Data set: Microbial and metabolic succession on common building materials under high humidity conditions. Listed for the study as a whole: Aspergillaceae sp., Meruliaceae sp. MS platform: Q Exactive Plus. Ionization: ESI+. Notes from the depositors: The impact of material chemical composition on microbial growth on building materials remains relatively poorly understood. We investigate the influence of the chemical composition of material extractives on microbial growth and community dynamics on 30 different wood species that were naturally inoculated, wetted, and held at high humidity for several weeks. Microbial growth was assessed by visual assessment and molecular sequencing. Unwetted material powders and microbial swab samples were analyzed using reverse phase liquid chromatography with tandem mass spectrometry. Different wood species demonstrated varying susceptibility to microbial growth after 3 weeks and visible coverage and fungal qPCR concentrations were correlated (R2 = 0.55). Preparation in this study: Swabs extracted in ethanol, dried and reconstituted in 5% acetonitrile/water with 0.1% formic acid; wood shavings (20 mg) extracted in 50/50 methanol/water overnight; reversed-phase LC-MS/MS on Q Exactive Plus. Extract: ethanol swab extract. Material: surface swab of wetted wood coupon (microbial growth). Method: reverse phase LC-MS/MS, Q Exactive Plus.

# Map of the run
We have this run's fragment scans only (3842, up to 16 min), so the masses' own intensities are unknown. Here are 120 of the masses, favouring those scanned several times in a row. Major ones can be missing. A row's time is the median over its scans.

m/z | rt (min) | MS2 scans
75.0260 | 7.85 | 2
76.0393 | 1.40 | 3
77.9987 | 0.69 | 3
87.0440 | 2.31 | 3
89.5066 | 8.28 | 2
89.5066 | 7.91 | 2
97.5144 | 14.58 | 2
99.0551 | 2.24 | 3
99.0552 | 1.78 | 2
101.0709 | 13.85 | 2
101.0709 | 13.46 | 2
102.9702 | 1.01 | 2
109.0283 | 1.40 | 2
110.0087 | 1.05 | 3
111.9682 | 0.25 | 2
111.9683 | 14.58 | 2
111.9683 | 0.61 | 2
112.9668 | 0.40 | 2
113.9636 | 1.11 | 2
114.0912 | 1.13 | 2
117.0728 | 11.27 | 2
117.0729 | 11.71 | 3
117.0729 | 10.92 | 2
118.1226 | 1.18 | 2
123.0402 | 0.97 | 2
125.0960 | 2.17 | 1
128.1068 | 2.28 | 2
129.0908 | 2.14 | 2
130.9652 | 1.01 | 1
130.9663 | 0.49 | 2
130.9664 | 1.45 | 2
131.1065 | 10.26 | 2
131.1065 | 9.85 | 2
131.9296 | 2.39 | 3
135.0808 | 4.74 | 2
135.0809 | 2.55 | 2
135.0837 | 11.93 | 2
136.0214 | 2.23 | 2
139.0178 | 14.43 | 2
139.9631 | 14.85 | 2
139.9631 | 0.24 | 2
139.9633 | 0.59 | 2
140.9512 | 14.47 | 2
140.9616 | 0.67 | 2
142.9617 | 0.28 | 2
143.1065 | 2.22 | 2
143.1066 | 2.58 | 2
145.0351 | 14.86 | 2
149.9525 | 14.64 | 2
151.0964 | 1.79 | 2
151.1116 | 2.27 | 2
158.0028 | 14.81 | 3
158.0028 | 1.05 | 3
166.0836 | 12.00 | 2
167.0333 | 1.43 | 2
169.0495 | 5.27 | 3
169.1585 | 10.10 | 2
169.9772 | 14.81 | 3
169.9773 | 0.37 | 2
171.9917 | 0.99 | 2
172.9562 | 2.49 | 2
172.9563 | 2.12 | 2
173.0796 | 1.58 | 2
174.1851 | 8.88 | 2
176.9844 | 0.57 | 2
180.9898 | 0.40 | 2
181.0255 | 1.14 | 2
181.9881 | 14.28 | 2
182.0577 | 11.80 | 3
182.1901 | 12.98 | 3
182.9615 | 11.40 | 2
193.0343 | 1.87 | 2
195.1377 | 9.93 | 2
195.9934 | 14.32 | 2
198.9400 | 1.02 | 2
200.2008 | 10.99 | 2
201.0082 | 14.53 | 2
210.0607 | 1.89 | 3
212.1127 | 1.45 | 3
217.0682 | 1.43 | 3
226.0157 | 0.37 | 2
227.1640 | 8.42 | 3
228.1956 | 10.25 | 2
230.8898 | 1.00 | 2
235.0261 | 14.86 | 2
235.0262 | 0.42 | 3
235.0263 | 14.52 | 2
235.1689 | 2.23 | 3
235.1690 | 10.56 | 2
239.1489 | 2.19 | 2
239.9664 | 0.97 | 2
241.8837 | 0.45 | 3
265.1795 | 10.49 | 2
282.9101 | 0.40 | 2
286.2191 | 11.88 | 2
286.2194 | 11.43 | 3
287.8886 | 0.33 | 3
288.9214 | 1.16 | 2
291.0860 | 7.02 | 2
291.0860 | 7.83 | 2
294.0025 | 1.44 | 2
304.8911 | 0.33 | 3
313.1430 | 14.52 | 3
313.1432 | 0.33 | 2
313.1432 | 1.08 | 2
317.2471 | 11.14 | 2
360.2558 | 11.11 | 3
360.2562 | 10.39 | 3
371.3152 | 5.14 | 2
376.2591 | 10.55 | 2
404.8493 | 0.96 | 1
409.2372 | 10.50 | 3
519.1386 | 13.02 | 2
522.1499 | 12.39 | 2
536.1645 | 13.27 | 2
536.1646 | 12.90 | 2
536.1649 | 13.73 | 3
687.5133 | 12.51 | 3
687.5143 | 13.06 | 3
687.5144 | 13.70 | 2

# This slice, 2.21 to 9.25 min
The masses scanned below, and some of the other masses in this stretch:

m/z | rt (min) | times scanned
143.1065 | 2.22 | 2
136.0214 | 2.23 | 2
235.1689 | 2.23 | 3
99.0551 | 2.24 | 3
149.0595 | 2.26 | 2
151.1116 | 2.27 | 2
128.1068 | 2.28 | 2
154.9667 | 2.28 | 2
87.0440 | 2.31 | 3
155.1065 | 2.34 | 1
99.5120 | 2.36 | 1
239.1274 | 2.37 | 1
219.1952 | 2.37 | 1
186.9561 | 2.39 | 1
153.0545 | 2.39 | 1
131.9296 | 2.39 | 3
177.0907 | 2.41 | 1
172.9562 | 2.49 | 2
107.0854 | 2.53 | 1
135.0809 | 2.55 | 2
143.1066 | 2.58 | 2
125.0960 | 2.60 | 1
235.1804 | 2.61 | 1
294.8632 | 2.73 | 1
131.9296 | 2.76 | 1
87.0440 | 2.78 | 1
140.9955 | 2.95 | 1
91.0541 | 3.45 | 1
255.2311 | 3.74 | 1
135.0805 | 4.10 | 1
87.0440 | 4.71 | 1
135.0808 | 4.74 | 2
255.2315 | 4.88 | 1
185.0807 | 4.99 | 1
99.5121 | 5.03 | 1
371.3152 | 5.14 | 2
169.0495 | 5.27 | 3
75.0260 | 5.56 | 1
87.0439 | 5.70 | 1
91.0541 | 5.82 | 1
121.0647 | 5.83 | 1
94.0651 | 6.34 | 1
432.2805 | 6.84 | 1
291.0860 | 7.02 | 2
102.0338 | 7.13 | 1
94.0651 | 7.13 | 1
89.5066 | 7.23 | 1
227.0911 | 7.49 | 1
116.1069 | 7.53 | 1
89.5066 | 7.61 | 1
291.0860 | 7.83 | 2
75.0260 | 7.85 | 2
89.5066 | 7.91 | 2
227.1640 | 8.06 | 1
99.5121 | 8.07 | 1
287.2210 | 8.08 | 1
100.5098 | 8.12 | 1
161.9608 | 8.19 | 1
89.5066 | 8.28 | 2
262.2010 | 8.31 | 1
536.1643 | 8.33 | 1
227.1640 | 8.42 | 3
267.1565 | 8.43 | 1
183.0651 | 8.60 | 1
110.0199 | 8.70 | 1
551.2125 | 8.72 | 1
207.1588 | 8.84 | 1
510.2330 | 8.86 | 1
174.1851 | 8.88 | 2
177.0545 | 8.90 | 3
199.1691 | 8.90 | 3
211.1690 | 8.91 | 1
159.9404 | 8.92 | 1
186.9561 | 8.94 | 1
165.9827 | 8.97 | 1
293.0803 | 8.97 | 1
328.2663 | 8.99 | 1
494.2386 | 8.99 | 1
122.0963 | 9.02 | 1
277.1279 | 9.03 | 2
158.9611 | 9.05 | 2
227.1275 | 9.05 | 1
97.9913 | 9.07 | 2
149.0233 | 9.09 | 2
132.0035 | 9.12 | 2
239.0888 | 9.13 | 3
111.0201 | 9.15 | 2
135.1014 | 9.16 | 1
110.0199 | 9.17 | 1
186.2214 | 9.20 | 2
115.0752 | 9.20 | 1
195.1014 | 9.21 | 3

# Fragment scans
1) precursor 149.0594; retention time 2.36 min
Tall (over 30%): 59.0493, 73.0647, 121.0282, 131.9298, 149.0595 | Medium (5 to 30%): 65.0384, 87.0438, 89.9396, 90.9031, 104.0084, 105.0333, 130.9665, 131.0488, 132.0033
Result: The ion is C9H9O2+.

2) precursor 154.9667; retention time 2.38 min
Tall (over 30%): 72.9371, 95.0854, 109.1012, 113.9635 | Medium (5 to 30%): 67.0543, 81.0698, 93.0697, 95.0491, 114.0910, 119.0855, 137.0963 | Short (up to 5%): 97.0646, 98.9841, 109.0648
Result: Likely inorganic or metal-containing ion. This scan alone may not settle the call. Estimated probability 0.78.

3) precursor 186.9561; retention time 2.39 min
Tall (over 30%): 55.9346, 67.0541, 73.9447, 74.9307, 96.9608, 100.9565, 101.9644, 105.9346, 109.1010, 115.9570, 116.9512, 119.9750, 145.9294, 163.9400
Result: Likely inorganic or metal-containing ion. Estimated probability 0.80.

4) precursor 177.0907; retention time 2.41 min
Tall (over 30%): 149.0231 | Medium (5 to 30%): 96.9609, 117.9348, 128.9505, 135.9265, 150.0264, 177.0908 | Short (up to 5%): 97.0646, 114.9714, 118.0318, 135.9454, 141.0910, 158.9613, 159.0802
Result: Ion formula probably C11H13O2+. Possibly formed in the source. Much of the strong signal is not assigned to this ion.

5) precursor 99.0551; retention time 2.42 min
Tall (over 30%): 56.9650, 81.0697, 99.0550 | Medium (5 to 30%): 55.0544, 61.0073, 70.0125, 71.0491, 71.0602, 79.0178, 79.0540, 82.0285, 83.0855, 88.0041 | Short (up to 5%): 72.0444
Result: Ion C4H7N2O+, likely [M+H]+ of C4H6N2O; structure open. Much of the strong signal is not assigned to this ion.

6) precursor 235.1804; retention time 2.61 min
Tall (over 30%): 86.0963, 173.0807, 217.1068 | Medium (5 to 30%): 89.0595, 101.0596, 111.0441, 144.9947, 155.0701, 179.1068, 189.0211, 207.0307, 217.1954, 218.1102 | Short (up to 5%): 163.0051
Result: Ion C14H23N2O+, likely [M+H]+ of C14H22N2O; structure open. Much of the strong signal is not assigned to this ion.

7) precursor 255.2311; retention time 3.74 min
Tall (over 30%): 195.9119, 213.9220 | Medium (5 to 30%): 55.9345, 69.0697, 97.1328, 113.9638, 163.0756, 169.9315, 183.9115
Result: Likely inorganic or metal-containing ion. Estimated probability 0.80.

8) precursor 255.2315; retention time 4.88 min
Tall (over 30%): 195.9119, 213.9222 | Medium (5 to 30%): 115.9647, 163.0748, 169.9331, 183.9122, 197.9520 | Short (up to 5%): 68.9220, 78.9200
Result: Likely inorganic or metal-containing ion. Estimated probability 0.80.

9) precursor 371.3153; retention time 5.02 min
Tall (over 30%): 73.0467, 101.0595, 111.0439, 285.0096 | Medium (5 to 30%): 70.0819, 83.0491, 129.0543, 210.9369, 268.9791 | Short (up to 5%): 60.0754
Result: Likely siloxane background ion. Estimated probability 0.95.

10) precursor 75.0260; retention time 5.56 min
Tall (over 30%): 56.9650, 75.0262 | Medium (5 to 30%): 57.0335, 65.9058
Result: Ion formula probably C3H7S+.

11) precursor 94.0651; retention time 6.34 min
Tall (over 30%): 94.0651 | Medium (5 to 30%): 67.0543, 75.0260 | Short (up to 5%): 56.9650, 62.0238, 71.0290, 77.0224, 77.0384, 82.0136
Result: The ion is C6H8N+.

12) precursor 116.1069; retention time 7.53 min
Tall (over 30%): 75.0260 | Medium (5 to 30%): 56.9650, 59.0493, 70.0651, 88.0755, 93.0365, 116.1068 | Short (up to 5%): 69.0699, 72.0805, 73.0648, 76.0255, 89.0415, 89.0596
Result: The ion is C6H14NO+. Much of the strong signal is not assigned to this ion.

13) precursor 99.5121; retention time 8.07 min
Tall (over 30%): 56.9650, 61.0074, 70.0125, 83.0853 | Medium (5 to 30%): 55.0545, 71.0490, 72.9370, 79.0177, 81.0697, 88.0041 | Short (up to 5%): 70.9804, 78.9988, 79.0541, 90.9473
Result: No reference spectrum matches. Formula: undetermined.

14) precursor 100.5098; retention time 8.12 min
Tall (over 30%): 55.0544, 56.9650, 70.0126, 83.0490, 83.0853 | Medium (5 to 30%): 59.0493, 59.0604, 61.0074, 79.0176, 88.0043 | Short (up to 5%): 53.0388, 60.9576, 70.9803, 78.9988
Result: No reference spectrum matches. Formula: undetermined.

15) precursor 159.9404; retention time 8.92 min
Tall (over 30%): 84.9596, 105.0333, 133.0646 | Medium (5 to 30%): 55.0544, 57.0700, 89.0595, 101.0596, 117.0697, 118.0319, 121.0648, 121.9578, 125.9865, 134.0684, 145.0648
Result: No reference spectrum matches. Formula: undetermined.

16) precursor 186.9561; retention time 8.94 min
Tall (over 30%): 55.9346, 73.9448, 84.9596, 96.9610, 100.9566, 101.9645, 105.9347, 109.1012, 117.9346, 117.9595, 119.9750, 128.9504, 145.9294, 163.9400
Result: Likely inorganic or metal-containing ion. Estimated probability 0.80.

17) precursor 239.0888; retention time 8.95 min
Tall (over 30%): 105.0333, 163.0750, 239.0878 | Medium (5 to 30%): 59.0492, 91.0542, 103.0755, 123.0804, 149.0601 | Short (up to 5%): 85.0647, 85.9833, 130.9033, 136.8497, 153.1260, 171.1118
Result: Tentatively Lactone G (AA-DEG), O=C1CCCCC(=O)OCCOCCO1 (C10H16O5, [M+Na]+). This ion alone may not settle the call. Estimated probability 0.58.
Annotated peaks:
- 59.0492 C3H7O+ loss of C7H9NaO4
- 91.0542 C7H7+
- 103.0755 C5H11O2+ loss of C5H5NaO3
- 105.0333 C7H5O+
- 123.0804 C8H11O+ loss of C2H5NaO4
- 149.0601 C9H9O2+
- 163.0750 C10H11O2+
- 239.0878 C10H16NaO5+ (precursor)

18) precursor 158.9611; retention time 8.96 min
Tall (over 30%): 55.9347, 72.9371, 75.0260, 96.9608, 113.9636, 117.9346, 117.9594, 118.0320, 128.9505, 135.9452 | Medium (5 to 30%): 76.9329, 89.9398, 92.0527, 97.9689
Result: Likely inorganic or metal-containing ion. Estimated probability 0.80.

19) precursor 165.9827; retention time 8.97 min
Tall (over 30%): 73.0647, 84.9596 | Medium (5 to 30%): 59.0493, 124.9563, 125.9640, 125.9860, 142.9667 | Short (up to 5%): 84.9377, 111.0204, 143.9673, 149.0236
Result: Likely inorganic or metal-containing ion. Estimated probability 0.80.

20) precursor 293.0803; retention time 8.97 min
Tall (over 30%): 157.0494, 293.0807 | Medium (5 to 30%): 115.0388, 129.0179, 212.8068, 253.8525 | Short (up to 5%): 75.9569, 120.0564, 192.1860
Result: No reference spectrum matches. Formula candidates: C18H13O4+, score 0.82. Top candidate: [M+H]+ of C18H12O4. Fragments with one fitting formula: 115.0388 C5H7O3+.

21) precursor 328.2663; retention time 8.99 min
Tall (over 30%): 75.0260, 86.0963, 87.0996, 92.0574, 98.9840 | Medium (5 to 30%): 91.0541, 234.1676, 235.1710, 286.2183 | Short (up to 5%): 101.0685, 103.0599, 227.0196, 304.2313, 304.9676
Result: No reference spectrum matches. Formula: undetermined. Fragments with one fitting formula: 91.0541 C7H7+, 86.0963 C5H12N+. Often a marker: 91.0541 (benzyl or tropylium), 86.0963 (leucine or isoleucine immonium); isomers are possible.

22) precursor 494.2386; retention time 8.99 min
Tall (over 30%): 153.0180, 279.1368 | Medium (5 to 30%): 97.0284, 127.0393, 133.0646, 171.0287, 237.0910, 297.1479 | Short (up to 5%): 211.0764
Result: Ion formula probably C25H36NO9+. Estimated probability 0.68.
Annotated peaks:
- 97.0284 C5H5O2+
- 127.0393 C6H7O3+
- 133.0646 C9H9O+
- 153.0180 C7H5O4+
- 171.0287 C7H7O5+
- 237.0910 C16H13O2+
- 297.1479 C19H21O3+ loss of C6H15NO6

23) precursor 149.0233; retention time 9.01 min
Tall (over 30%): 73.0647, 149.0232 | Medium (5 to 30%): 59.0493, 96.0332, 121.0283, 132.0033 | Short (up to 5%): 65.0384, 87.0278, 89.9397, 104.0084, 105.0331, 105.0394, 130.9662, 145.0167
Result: The ion is C8H5O3+. This scan alone may not settle the call.

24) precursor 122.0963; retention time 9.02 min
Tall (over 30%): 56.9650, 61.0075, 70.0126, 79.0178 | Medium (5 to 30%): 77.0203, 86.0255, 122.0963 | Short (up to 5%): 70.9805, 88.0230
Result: Ion formula probably C8H12N+. Possibly formed in the source. Much of the strong signal is not assigned to this ion.

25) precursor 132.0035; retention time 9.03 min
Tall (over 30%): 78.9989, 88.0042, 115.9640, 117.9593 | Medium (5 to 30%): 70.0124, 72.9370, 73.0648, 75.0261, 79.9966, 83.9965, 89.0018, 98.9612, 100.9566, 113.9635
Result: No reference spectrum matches. Formula: undetermined.

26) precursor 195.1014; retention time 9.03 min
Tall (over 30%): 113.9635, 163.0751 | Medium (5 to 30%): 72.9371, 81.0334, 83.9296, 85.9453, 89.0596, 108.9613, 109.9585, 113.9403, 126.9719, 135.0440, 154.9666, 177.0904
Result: Ion C11H15O3+, likely [M+H]+ of C11H14O3; structure open. Much of the strong signal is not assigned to this ion.

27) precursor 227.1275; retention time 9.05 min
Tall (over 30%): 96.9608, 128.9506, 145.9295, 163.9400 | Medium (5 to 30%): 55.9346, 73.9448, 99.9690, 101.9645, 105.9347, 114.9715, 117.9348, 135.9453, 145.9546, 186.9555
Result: Likely inorganic or metal-containing ion. Estimated probability 0.80.

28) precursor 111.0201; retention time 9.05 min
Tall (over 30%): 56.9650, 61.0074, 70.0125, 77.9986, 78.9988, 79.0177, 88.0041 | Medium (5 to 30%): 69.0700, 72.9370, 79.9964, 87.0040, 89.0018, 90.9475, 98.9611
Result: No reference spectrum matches. Formula: undetermined.

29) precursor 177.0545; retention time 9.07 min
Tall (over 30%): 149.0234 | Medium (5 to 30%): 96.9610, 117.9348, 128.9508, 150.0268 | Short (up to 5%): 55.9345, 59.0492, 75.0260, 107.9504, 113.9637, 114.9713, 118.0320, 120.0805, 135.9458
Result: Tentatively Monoethyl phthalate, CCOC(=O)c1ccccc1C(=O)O (C10H10O4, [M+H-H2O]+). Estimated probability 0.51.
Annotated peaks:
- 149.0234 C8H5O3+ loss of C2H4
Possible structures for C10H10O4 [M+H-H2O]+ (probability):
- 0.51 Monoethyl phthalate, CCOC(=O)c1ccccc1C(=O)O
- 0.49 none of these

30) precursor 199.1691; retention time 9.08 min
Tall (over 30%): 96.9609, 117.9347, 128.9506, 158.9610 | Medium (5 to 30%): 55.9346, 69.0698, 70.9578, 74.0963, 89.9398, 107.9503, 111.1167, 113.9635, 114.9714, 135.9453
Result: Ion formula probably C12H23O2+. Much of the strong signal is not assigned to this ion.

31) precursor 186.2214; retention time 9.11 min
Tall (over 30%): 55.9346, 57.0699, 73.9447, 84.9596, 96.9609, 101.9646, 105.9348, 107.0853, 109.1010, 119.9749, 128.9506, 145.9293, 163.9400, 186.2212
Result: The ion is C12H28N+. Much of the strong signal is not assigned to this ion.

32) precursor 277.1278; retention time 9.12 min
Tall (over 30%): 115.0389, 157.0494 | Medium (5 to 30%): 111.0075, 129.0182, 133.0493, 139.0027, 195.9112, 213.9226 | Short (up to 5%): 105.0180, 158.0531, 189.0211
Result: Tentatively Triethyl citrate, CCOC(=O)CC(O)(CC(=O)OCC)C(=O)OCC (C12H20O7, [M+H]+). Estimated probability 0.62. Class: Carboxylic acids and derivatives.
Annotated peaks:
- 105.0180 C3H5O4+ loss of C9H16O3
- 111.0075 C5H3O3+
- 115.0389 C5H7O3+ loss of C7H14O4
- 129.0182 C5H5O4+ loss of C7H16O3
- 133.0493 C5H9O4+ loss of C7H12O3
- 157.0494 C7H9O4+ loss of C5H12O3
Possible structures for C12H20O7 [M+H]+ (probability):
- 0.62 Triethyl citrate, CCOC(=O)CC(O)(CC(=O)OCC)C(=O)OCC
- 0.03 triethyl 1-hydroxypropane-1,2,3-tricarboxylate, CCOC(=O)CC(C(=O)OCC)C(O)C(=O)OCC
- 0.03 2,5-diethoxy-3-ethoxycarbonyl-5-oxopentanoic acid, CCOC(=O)CC(C(=O)OCC)C(OCC)C(=O)O
- 0.32 none of these

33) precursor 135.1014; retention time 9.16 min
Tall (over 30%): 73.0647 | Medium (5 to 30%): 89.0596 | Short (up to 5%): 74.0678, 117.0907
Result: Likely 2-(2-Ethoxyethoxy)ethanol, CCOCCOCCO (C6H14O3, [M+H]+). Estimated probability 0.80.
Annotated peaks:
- 73.0647 C4H9O+ loss of C2H6O2
- 89.0596 C4H9O2+ loss of C2H6O
Possible structures for C6H14O3 [M+H]+ (probability):
- 0.80 2-(2-Ethoxyethoxy)ethanol, CCOCCOCCO
- 0.20 none of these

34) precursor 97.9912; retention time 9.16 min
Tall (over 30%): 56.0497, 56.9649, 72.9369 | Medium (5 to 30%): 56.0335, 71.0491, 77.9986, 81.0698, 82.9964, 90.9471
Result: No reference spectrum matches. Formula: undetermined.

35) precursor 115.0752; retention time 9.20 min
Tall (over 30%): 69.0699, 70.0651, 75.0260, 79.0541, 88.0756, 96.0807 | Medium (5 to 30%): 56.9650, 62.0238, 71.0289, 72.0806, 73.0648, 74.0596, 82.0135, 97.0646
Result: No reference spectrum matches. Formula: undetermined. Losses from the precursor: H2O to 97.0646, 2 H2O to 79.0541, C2H2O to 73.0648, CH2O2 to 69.0699. Fragments with one fitting formula: 74.0596 C3H8NO+, 73.0648 C4H9O+, 70.0651 C4H8N+, 69.0699 C5H9+. Often a marker: 70.0651 (proline immonium); isomers are possible.

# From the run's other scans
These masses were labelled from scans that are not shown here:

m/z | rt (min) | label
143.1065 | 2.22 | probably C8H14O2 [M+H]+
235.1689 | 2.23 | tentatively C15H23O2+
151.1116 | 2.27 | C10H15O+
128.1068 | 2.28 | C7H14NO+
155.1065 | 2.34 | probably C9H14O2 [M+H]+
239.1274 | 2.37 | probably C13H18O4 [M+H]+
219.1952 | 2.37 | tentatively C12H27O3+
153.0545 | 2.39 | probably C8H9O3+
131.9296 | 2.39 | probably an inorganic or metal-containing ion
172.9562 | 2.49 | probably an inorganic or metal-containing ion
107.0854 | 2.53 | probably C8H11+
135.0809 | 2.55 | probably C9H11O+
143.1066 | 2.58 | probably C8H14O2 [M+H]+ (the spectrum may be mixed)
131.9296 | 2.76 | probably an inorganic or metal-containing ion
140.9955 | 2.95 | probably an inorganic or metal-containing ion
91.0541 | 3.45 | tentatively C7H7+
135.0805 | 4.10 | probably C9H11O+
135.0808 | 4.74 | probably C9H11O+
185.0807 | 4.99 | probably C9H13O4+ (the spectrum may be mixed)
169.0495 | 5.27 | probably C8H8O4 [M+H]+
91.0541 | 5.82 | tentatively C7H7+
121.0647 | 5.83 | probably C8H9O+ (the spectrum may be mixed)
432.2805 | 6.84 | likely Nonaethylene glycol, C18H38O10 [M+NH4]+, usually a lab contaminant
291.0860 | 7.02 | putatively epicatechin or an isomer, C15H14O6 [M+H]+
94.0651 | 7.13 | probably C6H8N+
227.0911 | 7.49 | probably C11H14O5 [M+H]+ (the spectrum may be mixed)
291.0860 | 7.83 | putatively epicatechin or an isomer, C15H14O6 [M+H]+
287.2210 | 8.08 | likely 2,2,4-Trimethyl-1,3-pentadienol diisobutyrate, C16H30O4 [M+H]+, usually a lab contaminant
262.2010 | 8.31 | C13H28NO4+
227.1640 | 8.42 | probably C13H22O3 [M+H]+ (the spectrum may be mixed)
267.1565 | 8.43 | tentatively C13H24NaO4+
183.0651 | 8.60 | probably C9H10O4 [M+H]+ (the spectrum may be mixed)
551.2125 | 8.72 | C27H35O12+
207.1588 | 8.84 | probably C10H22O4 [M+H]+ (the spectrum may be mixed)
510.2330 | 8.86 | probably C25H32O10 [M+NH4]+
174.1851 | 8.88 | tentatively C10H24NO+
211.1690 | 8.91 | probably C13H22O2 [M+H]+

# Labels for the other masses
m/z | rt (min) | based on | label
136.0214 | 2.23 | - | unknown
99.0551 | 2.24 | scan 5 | probably C4H6N2O [M+H]+ (the spectrum may be mixed)
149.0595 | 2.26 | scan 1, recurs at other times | probably C9H9O2+ (perhaps background, or a peak's tail)
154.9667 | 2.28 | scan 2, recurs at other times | probably an inorganic or metal-containing ion (perhaps background, or a peak's tail)
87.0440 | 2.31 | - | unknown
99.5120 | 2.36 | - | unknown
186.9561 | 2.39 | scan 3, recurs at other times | probably an inorganic or metal-containing ion (perhaps background, or a peak's tail)
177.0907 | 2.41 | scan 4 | tentatively C11H13O2+ (the spectrum may be mixed)
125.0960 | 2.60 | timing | probably [M+H-H2O]+ of the molecule that gives 143.1066 (C8H14O2)
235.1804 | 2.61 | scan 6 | probably C14H22N2O [M+H]+ (the spectrum may be mixed)
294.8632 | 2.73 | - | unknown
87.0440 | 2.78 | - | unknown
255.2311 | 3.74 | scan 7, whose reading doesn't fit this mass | unknown
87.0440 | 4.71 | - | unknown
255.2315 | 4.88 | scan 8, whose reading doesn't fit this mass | unknown
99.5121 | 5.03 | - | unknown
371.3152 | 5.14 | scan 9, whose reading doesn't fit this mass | unknown
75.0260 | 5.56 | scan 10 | tentatively C3H7S+
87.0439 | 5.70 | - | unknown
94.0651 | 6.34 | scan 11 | probably C6H8N+
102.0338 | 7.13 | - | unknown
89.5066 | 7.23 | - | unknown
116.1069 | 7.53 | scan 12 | probably C6H14NO+ (the spectrum may be mixed)
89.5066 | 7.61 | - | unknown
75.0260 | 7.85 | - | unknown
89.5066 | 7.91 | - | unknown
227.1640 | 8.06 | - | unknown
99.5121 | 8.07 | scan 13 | unknown
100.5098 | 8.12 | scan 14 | unknown
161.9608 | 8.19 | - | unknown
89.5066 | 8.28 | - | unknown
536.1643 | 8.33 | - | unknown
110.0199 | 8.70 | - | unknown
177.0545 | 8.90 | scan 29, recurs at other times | tentatively Monoethyl phthalate, C10H10O4 [M+H-H2O]+, usually a lab contaminant (perhaps background, or a peak's tail)
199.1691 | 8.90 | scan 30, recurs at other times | tentatively C12H23O2+ (the spectrum may be mixed) (perhaps background, or a peak's tail)
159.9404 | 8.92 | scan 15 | unknown
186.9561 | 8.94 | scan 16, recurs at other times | probably an inorganic or metal-containing ion (perhaps background, or a peak's tail)
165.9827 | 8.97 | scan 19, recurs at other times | probably an inorganic or metal-containing ion (perhaps background, or a peak's tail)
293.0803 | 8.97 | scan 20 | unknown
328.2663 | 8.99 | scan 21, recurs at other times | unknown (perhaps background, or a peak's tail)
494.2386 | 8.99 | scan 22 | tentatively C25H36NO9+
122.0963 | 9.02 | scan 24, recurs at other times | tentatively C8H12N+ (the spectrum may be mixed) (perhaps background, or a peak's tail)
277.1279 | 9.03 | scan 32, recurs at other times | tentatively Triethyl citrate, C12H20O7 [M+H]+, usually a lab contaminant (perhaps background, or a peak's tail)
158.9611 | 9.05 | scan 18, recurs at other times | probably an inorganic or metal-containing ion (perhaps background, or a peak's tail)
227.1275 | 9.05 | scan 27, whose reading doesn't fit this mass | unknown
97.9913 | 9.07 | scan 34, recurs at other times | unknown (perhaps background, or a peak's tail)
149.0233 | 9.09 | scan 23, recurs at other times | probably C8H5O3+ (perhaps background, or a peak's tail)
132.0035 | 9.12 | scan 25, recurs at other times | unknown (perhaps background, or a peak's tail)
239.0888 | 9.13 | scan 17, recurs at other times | tentatively Lactone G (AA-DEG), C10H16O5 [M+Na]+, usually a lab contaminant (perhaps background, or a peak's tail)
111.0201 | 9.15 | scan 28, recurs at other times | unknown (perhaps background, or a peak's tail)
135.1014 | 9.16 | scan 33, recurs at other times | likely 2-(2-Ethoxyethoxy)ethanol, C6H14O3 [M+H]+, usually a lab contaminant (perhaps background, or a peak's tail)
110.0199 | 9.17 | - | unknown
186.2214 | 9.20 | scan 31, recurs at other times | probably C12H28N+ (the spectrum may be mixed) (perhaps background, or a peak's tail)
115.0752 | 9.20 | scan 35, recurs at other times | unknown (perhaps background, or a peak's tail)
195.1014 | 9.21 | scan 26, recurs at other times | probably C11H14O3 [M+H]+ (the spectrum may be mixed) (perhaps background, or a peak's tail)

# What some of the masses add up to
- At 2.58 min, 2 masses probably come from one molecule, C8H14O2: 143.1066 [M+H]+ and 125.0960 [M+H-H2O]+.